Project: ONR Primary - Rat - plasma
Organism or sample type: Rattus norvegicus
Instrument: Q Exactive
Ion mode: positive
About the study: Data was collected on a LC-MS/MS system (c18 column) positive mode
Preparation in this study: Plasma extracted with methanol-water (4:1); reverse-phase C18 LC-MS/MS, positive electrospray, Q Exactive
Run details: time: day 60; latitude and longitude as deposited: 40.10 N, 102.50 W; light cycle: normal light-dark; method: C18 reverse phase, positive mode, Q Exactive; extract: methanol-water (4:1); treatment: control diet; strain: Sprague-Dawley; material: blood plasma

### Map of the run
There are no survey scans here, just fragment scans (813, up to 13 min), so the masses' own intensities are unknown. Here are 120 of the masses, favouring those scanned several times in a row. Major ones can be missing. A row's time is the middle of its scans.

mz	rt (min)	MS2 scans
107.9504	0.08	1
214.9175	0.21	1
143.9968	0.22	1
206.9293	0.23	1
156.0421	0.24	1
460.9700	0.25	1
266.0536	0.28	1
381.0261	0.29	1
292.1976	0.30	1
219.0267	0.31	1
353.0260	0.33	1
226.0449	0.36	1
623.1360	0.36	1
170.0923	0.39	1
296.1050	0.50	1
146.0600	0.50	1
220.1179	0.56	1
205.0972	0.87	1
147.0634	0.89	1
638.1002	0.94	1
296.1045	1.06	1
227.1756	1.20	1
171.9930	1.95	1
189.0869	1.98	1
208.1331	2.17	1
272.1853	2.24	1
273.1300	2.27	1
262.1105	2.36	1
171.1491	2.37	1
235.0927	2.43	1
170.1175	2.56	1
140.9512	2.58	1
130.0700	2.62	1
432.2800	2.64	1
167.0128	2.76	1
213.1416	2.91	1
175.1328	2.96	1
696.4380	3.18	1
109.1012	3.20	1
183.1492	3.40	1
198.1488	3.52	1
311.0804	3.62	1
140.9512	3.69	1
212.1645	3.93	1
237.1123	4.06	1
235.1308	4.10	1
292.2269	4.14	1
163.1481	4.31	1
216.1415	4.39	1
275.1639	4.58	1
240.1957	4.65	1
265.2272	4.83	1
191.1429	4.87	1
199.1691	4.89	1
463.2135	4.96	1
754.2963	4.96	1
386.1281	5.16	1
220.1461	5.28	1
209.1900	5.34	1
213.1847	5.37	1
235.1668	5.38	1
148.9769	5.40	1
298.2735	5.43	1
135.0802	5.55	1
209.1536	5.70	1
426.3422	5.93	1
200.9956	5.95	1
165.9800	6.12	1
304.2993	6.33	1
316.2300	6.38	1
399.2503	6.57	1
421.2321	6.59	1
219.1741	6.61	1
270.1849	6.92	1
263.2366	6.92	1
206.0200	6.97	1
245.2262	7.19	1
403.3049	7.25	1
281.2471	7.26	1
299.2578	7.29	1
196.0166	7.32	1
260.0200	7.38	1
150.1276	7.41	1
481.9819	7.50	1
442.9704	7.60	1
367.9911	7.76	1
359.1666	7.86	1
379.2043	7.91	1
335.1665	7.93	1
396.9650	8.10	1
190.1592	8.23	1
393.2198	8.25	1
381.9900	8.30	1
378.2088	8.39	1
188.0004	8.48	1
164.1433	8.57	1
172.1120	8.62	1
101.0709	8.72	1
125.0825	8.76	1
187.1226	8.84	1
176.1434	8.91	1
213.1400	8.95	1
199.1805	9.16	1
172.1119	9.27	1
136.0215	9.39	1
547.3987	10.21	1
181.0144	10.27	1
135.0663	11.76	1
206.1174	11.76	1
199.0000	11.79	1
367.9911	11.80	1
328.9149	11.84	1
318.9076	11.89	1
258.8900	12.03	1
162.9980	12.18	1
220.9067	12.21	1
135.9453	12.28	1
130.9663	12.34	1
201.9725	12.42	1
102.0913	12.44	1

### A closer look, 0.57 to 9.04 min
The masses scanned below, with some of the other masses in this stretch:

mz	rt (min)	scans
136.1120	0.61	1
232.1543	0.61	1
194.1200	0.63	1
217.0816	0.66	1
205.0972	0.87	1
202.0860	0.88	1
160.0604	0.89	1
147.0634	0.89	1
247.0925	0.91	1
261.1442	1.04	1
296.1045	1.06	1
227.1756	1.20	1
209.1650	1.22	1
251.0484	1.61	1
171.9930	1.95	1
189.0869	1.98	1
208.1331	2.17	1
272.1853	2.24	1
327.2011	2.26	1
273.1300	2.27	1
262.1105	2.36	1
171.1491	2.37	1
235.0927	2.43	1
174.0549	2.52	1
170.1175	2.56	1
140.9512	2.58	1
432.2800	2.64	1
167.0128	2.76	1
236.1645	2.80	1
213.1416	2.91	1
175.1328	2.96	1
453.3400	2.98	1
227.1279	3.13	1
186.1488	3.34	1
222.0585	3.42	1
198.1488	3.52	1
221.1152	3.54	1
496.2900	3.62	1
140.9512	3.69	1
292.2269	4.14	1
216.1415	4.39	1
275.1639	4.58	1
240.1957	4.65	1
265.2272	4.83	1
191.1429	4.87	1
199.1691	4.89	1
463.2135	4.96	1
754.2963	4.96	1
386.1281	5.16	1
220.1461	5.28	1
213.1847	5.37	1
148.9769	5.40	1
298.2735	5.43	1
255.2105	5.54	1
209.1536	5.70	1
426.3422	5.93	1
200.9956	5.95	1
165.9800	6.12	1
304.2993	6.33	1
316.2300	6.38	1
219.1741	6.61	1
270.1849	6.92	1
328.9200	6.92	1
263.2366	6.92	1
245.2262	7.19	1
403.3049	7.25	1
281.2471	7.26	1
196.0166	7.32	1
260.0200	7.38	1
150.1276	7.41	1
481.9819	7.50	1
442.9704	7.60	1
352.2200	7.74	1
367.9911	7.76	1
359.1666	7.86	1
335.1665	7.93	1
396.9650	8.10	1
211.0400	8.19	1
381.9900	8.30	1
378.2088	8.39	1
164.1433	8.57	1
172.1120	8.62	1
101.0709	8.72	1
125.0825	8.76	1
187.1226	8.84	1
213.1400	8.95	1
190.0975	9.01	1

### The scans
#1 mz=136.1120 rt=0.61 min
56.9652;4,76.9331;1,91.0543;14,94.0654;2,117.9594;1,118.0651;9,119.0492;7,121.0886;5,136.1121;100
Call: Ion formula C9H14N+; adduct and structure open. Estimated probability 1.00.
Assigned peaks:
  136.1121 = C9H14N+ precursor
  121.0886 = C8H11N+•
  94.0654 = C6H8N+ (C3H6 lost)
  91.0543 = C7H7+ (C2H7N lost)

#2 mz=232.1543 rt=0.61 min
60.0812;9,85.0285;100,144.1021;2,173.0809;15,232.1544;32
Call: Ion formula C11H22NO4+; adduct and structure open. Estimated probability 1.00.
Assigned peaks:
  232.1544 = C11H22NO4+ precursor
  173.0809 = C8H13O4+ (C3H9N lost)
  85.0285 = C4H5O2+
  60.0812 = C3H10N+

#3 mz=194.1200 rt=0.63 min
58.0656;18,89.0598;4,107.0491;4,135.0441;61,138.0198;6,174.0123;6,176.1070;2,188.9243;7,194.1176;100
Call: Likely formula C11H15NO2 ([M+H]+, ion C11H16NO2+). Estimated probability 0.91.
Assigned peaks:
  194.1176 = C11H16NO2+ precursor
  135.0441 = C8H7O2+ (C3H9N lost)
  107.0491 = C7H7O+ (C4H9NO lost)
  58.0656 = C3H8N+
Structure candidates for C11H15NO2 [M+H]+, most likely first:
  Butyl 4-aminobenzoate, CCCCOC(=O)c1ccc(N)cc1, p=0.17
  none of these, p=0.83

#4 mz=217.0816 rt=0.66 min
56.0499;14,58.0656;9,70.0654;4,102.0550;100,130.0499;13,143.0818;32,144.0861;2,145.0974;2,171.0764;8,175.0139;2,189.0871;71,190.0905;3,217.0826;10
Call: Likely formula C8H12N2O5 ([M+H]+, ion C8H13N2O5+). Estimated probability 0.80. Class: Carboxylic acids and derivatives.
Assigned peaks:
  217.0826 = C8H13N2O5+ precursor
  189.0871 = C7H13N2O4+ (CO lost)
  171.0764 = C7H11N2O3+ (CH2O2 lost)
  143.0818 = C6H11N2O2+ (C2H2O3 lost)
  130.0499 = C5H8NO3+ (C3H5NO2 lost)
  102.0550 = C4H8NO2+
  70.0654 = C4H8N+
  58.0656 = C3H8N+
  56.0499 = C3H6N+
Structure candidates, most likely first:
  2-[4-(carboxymethyl)-3-oxopiperazin-1-yl]acetic acid, O=C(O)CN1CCN(CC(=O)O)C(=O)C1 as [M+H]+, p=0.29
  Ethylenediaminetriacetic acid, O=C(O)CNCCN(CC(=O)O)CC(=O)O as [M+H-H2O]+, p=0.18
  none of these, p=0.53

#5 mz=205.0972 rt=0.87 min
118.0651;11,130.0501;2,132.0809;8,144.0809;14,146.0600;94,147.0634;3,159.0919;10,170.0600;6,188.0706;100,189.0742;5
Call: [M+H]+, C11H12N2O2, NC(Cc1c[nH]c2ccccc12)C(=O)O, Tryptophan [level 2] The spectrum does not separate it from O=C(O)CNCc1c[nH]c2ccccc12.
Assigned peaks:
  188.0706 = C11H10NO2+ (NH3 lost)
  170.0600 = C11H8NO+ (H2O + NH3 lost)
  159.0919 = C10H11N2+ (CH2O2 lost)
  146.0600 = C9H8NO+ (C2H5NO lost)
  144.0809 = C10H10N+ (CH3NO2 lost)
  132.0809 = C9H10N+ (C2H3NO2 lost)
  118.0651 = C8H8N+ (C3H5NO2 lost)

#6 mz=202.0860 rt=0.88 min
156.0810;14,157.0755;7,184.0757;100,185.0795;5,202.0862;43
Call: Level 4: C12H11NO2 | [M+H]+.
Assigned peaks:
  202.0862 = C12H12NO2+ precursor
  184.0757 = C12H10NO+ (H2O lost)
  156.0810 = C11H10N+ (CH2O2 lost)

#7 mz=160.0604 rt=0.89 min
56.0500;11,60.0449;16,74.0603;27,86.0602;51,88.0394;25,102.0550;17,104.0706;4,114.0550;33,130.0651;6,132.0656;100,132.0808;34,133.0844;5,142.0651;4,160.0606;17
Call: Ion formula C6H10NO4+; adduct and structure open. Possibly formed in the source. Estimated probability 0.99.
Assigned peaks:
  160.0606 = C6H10NO4+ precursor
  132.0656 = C5H10NO3+ (CO lost)
  114.0550 = C5H8NO2+ (CH2O2 lost)
  104.0706 = C4H10NO2+ (C2O2 lost)
  102.0550 = C4H8NO2+ (C2H2O2 lost)
  88.0394 = C3H6NO2+ (C3H4O2 lost)
  86.0602 = C4H8NO+ (C2H2O3 lost)
  74.0603 = C3H8NO+ (C3H2O3 lost)
  60.0449 = C2H6NO+
  56.0500 = C3H6N+

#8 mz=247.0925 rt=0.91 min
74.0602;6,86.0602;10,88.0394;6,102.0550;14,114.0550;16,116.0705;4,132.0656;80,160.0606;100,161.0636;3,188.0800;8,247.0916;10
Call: Ion formula C9H15N2O6+; adduct and structure open. Estimated probability 1.00. Class: Carboxylic acids and derivatives.
Assigned peaks:
  247.0916 = C9H15N2O6+ precursor
  160.0606 = C6H10NO4+ (C3H5NO2 lost)
  132.0656 = C5H10NO3+
  114.0550 = C5H8NO2+
  102.0550 = C4H8NO2+
  88.0394 = C3H6NO2+
  86.0602 = C4H8NO+
  74.0602 = C3H8NO+
Structure candidates, most likely first:
  O=C(O)CN(CO)CCN(CC(=O)O)CC(=O)O as [M+H-H2O]+, p=0.17
  C=[N+](CCN(CC(=O)O)CC(=O)O)CC(=O)O as [M]+, p=0.06
  none of these, p=0.77

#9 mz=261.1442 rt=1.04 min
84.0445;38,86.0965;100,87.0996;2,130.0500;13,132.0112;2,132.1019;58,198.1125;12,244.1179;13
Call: C11H20N2O5, seen as [M+H]+. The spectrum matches gamma-Glutamylleucine, OC(=O)C(N)CCC(=O)NC(CC(C)C)C(=O)O (MSI level 2). A positional isomer or stereoisomer could give the same spectrum.
Assigned peaks:
  244.1179 = C11H18NO5+ (NH3 lost)
  198.1125 = C10H16NO3+ (CH5NO2 lost)
  132.1019 = C6H14NO2+
  130.0500 = C5H8NO3+
  86.0965 = C5H12N+
  84.0445 = C4H6NO+

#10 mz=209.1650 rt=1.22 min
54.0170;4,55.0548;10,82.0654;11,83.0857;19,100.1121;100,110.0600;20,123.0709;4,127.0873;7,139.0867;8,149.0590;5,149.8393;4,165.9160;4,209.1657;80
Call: Ion formula C12H21N2O+; adduct and structure open. Estimated probability 1.00.
Assigned peaks:
  209.1657 = C12H21N2O+ precursor
  139.0867 = C7H11N2O+ (C5H10 lost)
  127.0873 = C6H11N2O+ (C6H10 lost)
  110.0600 = C6H8NO+ (C6H13N lost)
  100.1121 = C6H14N+
  83.0857 = C6H11+
  82.0654 = C5H8N+
  55.0548 = C4H7+

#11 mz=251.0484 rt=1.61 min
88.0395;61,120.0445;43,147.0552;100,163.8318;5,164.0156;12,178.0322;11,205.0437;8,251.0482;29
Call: Likely formula C11H10N2O3S ([M+H]+, ion C11H11N2O3S+). Estimated probability 0.98.
Assigned peaks:
  251.0482 = C11H11N2O3S+ precursor
  205.0437 = C10H9N2OS+ (CH2O2 lost)
  178.0322 = C9H8NOS+ (C2H3NO2 lost)
  164.0156 = C8H6NOS+ (C3H5NO2 lost)
  147.0552 = C8H7N2O+
  120.0445 = C7H6NO+
  88.0395 = C3H6NO2+
Structure candidates for C11H10N2O3S [M+H]+, most likely first:
  O=C(O)C1CSC2(N1)C(=O)Nc1ccccc12, p=0.26
  O=C(O)C1CSC2Nc3ccccc3C(=O)N21 (in silico), p=0.09
  none of these, p=0.65

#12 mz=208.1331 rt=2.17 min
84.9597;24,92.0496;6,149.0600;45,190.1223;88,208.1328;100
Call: Ion formula C12H18NO2+; adduct and structure open. Estimated probability 0.99.
Assigned peaks:
  208.1328 = C12H18NO2+ precursor
  190.1223 = C12H16NO+ (H2O lost)
  149.0600 = C9H9O2+ (C3H9N lost)
  92.0496 = C6H6N+

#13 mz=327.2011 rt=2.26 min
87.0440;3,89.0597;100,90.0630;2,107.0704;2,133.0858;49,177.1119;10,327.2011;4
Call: [M+H]+ of C14H30O8: heptaethylene glycol, OCCOCCOCCOCCOCCOCCOCCO. Estimated probability 0.97.
Assigned peaks:
  327.2011 = C14H31O8+ precursor
  177.1119 = C8H17O4+ (*CCOCCOCCOCCO)
  133.0858 = C6H13O3+ (*CCOCCOCCO)
  89.0597 = C4H9O2+ (*CCOCCO)
Structure candidates for C14H30O8 [M+H]+, most likely first:
  heptaethylene glycol, OCCOCCOCCOCCOCCOCCOCCO, p=0.97
  none of these, p=0.03

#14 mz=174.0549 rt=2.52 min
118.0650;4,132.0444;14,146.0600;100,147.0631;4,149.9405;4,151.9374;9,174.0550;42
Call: Ion formula C10H8NO2+; adduct and structure open. Estimated probability 1.00.
Assigned peaks:
  174.0550 = C10H8NO2+ precursor
  146.0600 = C9H8NO+ (CO lost)
  132.0444 = C8H6NO+ (C2H2O lost)
Structure candidates, most likely first:
  (2-oxo-2,3-dihydro-1H-indol-3-yl)acetic acid, O=C(O)CC1C(O)=Nc2ccccc21 as [M+H-H2O]+, p=0.26
  N-Phenylmaleimide, O=C1C=CC(=O)N1c1ccccc1 as [M+H]+, p=0.04
  none of these, p=0.70

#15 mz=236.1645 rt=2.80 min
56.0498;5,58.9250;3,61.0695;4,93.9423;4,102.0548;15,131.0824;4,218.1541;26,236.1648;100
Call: Ion formula C14H22NO2+; adduct and structure open. Estimated probability 0.98.
Assigned peaks:
  236.1648 = C14H22NO2+ precursor
  218.1541 = C14H20NO+ (H2O lost)
  102.0548 = C4H8NO2+
  56.0498 = C3H6N+
Structure candidates for C14H21NO2 [M+H]+, most likely first:
  3-(2-methoxy-3,4-dimethylphenyl)piperidin-3-ol, COc1c(C2(O)CCCNC2)ccc(C)c1C, p=0.09
  3-(2-methoxy-4,5-dimethylphenyl)piperidin-3-ol, COc1cc(C)c(C)cc1C1(O)CCCNC1, p=0.04
  11-methyl-5-azatricyclo[8.4.0.01,5]tetradecane-6,12-dione, CC1C(=O)CCC23CCCN2C(=O)CCCC13, p=0.03
  none of these, p=0.84

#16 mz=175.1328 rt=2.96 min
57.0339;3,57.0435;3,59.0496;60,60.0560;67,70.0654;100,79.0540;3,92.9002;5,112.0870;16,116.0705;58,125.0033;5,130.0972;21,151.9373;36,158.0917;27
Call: Small ions: 130.0972 C5H12N3O+, 116.0705 C5H10NO2+, 59.0496 C3H7O+.

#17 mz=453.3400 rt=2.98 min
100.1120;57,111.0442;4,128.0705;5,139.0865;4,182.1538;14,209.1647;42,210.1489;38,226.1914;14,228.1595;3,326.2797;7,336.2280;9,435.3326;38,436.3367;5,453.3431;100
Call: Small ions: 139.0865 C7H11N2O+, 128.0705 C6H10NO2+, 111.0442 C6H7O2+, 100.1120 C6H14N+.

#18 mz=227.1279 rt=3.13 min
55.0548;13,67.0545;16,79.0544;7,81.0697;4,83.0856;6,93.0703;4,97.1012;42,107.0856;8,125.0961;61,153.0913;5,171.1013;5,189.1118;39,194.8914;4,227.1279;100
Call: Ion formula C12H19O4+; adduct and structure open. Estimated probability 1.00.
Assigned peaks:
  227.1279 = C12H19O4+ precursor
  189.1118 = C9H17O4+ (C3H2 lost)
  171.1013 = C9H15O3+ (C3H4O lost)
  153.0913 = C9H13O2+ (C3H6O2 lost)
  125.0961 = C8H13O+
  107.0856 = C8H11+
  97.1012 = C7H13+
  93.0703 = C7H9+
  83.0856 = C6H11+
  81.0697 = C6H9+
  79.0544 = C6H7+
  67.0545 = C5H7+
  55.0548 = C4H7+

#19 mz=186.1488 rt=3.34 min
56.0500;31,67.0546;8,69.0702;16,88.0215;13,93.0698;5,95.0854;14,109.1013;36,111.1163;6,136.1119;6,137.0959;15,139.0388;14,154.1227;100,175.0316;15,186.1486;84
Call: Likely formula C10H19NO2 ([M+H]+, ion C10H20NO2+). Estimated probability 0.94.
Assigned peaks:
  186.1486 = C10H20NO2+ precursor
  154.1227 = C9H16NO+ (CH4O lost)
  137.0959 = C9H13O+
  136.1119 = C9H14N+
  111.1163 = C8H15+ (C2H5NO2 lost)
  109.1013 = C8H13+ (C2H7NO2 lost)
  95.0854 = C7H11+ (C3H9NO2 lost)
  93.0698 = C7H9+
  69.0702 = C5H9+
  67.0546 = C5H7+
  56.0500 = C3H6N+
Structure candidates for C10H19NO2 [M+H]+, most likely first:
  methyl 2-[1-(aminomethyl)cyclohexyl]acetate, COC(=O)CC1(CN)CCCCC1, p=0.50
  none of these, p=0.50

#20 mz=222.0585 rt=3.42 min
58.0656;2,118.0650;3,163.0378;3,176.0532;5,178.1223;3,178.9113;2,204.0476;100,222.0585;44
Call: Ion formula C11H12NO2S+; adduct and structure open. Estimated probability 0.97.
Assigned peaks:
  222.0585 = C11H12NO2S+ precursor
  204.0476 = C11H10NOS+ (H2O lost)
  176.0532 = C10H10NS+ (CH2O2 lost)
Structure candidates for C11H11NO2S [M+H]+, most likely first:
  4-(1,3-benzothiazol-2-yl)butanoic acid, O=C(O)CCCc1nc2ccccc2s1, p=0.25
  none of these, p=0.75

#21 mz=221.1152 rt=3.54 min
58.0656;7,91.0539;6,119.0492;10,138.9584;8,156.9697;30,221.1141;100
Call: Small ions: 91.0539 C7H7+, 58.0656 C3H8N+. Possible markers: 91.0539 (benzyl or tropylium).

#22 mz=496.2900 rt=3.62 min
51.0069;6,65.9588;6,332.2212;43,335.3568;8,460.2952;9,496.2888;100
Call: Tentative composition C26H42NO8+. Estimated probability 0.67.
Assigned peaks:
  496.2888 = C26H42NO8+ precursor
  332.2212 = C20H30NO3+

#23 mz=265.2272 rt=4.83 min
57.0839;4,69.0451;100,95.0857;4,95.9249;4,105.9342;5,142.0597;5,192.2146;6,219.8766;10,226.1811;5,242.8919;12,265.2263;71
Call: Tentative composition C16H29N2O+. This scan alone may not settle the call. Estimated probability 0.82.
Assigned peaks:
  265.2263 = C16H29N2O+ precursor
  95.0857 = C7H11+
  69.0451 = C3H5N2+
Structure candidates for C16H28N2O [M+H]+, most likely first:
  1-cyclohexyl-2-imidazol-1-yl-4,4-dimethylpentan-3-ol, CC(C)(C)C(O)C(CC1CCCCC1)n1ccnc1, p=0.12
  none of these, p=0.88

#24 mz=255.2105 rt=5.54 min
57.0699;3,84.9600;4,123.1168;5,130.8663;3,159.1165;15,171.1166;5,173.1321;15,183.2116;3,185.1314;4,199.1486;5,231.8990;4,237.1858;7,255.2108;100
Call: Tentative composition C19H27+. Estimated probability 0.77.
Assigned peaks:
  255.2108 = C19H27+ precursor
  199.1486 = C15H19+ (C4H8 lost)
  173.1321 = C13H17+ (C6H10 lost)
  171.1166 = C13H15+ (C6H12 lost)
  159.1165 = C12H15+ (C7H12 lost)
  123.1168 = C9H15+
  57.0699 = C4H9+

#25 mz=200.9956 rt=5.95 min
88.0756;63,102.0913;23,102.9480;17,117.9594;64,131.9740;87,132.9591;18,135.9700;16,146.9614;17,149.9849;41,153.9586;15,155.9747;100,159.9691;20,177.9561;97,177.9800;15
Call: Likely inorganic or metal-containing ion. Estimated probability 0.80.

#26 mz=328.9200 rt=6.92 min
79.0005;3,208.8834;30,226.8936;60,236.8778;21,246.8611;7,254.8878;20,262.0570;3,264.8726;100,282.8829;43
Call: Likely inorganic or metal-containing ion. Estimated probability 0.80.

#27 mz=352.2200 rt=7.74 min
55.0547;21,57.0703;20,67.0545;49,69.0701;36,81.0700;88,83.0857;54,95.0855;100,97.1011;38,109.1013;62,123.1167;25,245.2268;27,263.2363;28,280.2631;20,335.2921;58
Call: Small ions: 123.1167 C9H15+, 109.1013 C8H13+, 97.1011 C7H13+, 95.0855 C7H11+, 83.0857 C6H11+, 81.0700 C6H9+, 69.0701 C5H9+, 67.0545 C5H7+, 57.0703 C4H9+, 55.0547 C4H7+.

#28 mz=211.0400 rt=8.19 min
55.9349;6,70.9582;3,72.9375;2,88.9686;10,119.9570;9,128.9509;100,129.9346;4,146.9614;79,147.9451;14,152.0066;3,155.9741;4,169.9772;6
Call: Likely inorganic or metal-containing ion. Estimated probability 0.80.

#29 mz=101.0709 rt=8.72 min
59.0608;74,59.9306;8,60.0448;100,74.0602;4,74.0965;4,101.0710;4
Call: Tentative composition C4H9N2O+. Estimated probability 0.88.
Assigned peaks:
  101.0710 = C4H9N2O+ precursor
  74.0602 = C3H8NO+ (HCN lost)
  60.0448 = C2H6NO+ (C2H3N lost)
  59.0608 = C2H7N2+ (C2H2O lost)

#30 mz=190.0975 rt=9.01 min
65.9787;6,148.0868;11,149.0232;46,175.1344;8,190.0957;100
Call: Tentative composition C10H12N3O+. This scan alone may not settle the call.

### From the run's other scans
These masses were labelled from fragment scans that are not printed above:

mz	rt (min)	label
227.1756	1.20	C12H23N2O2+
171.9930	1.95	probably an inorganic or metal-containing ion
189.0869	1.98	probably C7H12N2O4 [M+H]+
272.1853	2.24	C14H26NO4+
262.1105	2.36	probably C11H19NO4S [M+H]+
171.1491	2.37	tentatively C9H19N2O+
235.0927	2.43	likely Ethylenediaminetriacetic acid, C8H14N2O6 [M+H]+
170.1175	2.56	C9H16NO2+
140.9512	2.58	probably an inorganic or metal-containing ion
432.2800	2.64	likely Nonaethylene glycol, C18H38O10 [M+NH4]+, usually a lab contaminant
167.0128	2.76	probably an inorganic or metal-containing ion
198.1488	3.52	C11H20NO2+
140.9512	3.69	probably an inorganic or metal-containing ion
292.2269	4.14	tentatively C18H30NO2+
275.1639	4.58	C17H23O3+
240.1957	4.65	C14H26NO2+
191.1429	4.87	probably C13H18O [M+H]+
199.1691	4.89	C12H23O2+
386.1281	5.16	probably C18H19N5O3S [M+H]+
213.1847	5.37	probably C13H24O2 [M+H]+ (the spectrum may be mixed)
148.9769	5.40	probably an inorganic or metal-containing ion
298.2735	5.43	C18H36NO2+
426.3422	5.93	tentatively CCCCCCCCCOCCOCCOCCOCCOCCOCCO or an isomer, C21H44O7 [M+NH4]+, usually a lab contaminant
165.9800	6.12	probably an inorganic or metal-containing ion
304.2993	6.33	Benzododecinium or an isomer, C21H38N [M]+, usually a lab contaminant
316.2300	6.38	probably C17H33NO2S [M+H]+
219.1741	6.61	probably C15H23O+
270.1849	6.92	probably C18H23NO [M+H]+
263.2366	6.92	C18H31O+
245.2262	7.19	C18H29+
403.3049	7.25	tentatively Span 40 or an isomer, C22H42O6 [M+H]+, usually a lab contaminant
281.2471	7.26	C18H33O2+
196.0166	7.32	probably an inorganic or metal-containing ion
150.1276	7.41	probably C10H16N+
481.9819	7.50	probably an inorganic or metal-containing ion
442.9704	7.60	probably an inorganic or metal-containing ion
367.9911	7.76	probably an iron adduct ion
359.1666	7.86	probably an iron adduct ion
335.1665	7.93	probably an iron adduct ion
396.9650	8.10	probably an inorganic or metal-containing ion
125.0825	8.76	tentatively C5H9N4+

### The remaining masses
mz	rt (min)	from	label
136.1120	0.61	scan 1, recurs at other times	C9H14N+ (perhaps background, or a peak's tail)
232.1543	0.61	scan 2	C11H22NO4+
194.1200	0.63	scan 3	probably C11H15NO2 [M+H]+
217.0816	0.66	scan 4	probably C8H12N2O5 [M+H]+
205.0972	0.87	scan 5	putatively Tryptophan or an isomer, C11H12N2O2 [M+H]+
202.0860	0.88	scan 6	probably C12H11NO2 [M+H]+
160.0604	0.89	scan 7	C6H10NO4+
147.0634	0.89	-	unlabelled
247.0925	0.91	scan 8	C9H15N2O6+
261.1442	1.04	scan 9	putatively gamma-Glutamylleucine or an isomer, C11H20N2O5 [M+H]+
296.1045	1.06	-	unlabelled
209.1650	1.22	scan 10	C12H21N2O+
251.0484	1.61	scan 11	probably C11H10N2O3S [M+H]+
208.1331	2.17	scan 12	C12H18NO2+
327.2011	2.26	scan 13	heptaethylene glycol, C14H30O8 [M+H]+, usually a lab contaminant
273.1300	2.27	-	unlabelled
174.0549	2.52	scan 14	C10H8NO2+
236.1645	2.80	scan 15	C14H22NO2+
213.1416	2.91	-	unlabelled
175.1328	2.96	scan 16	unlabelled
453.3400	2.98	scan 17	unlabelled
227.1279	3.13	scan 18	C12H19O4+
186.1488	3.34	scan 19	probably C10H19NO2 [M+H]+
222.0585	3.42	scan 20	C11H12NO2S+
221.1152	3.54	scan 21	unlabelled
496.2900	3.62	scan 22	tentatively C26H42NO8+
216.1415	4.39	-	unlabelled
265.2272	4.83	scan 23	tentatively C16H29N2O+
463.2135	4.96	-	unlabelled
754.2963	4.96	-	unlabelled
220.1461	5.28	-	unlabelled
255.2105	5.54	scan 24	tentatively C19H27+
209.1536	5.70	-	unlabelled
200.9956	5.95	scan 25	probably an inorganic or metal-containing ion
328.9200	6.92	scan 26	probably an inorganic or metal-containing ion
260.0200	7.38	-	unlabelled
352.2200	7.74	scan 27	unlabelled
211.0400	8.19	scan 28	probably an inorganic or metal-containing ion
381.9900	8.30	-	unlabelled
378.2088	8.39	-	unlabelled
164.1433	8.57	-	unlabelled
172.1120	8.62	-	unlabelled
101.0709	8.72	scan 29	tentatively C4H9N2O+
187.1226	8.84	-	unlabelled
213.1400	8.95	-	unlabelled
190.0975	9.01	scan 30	tentatively C10H12N3O+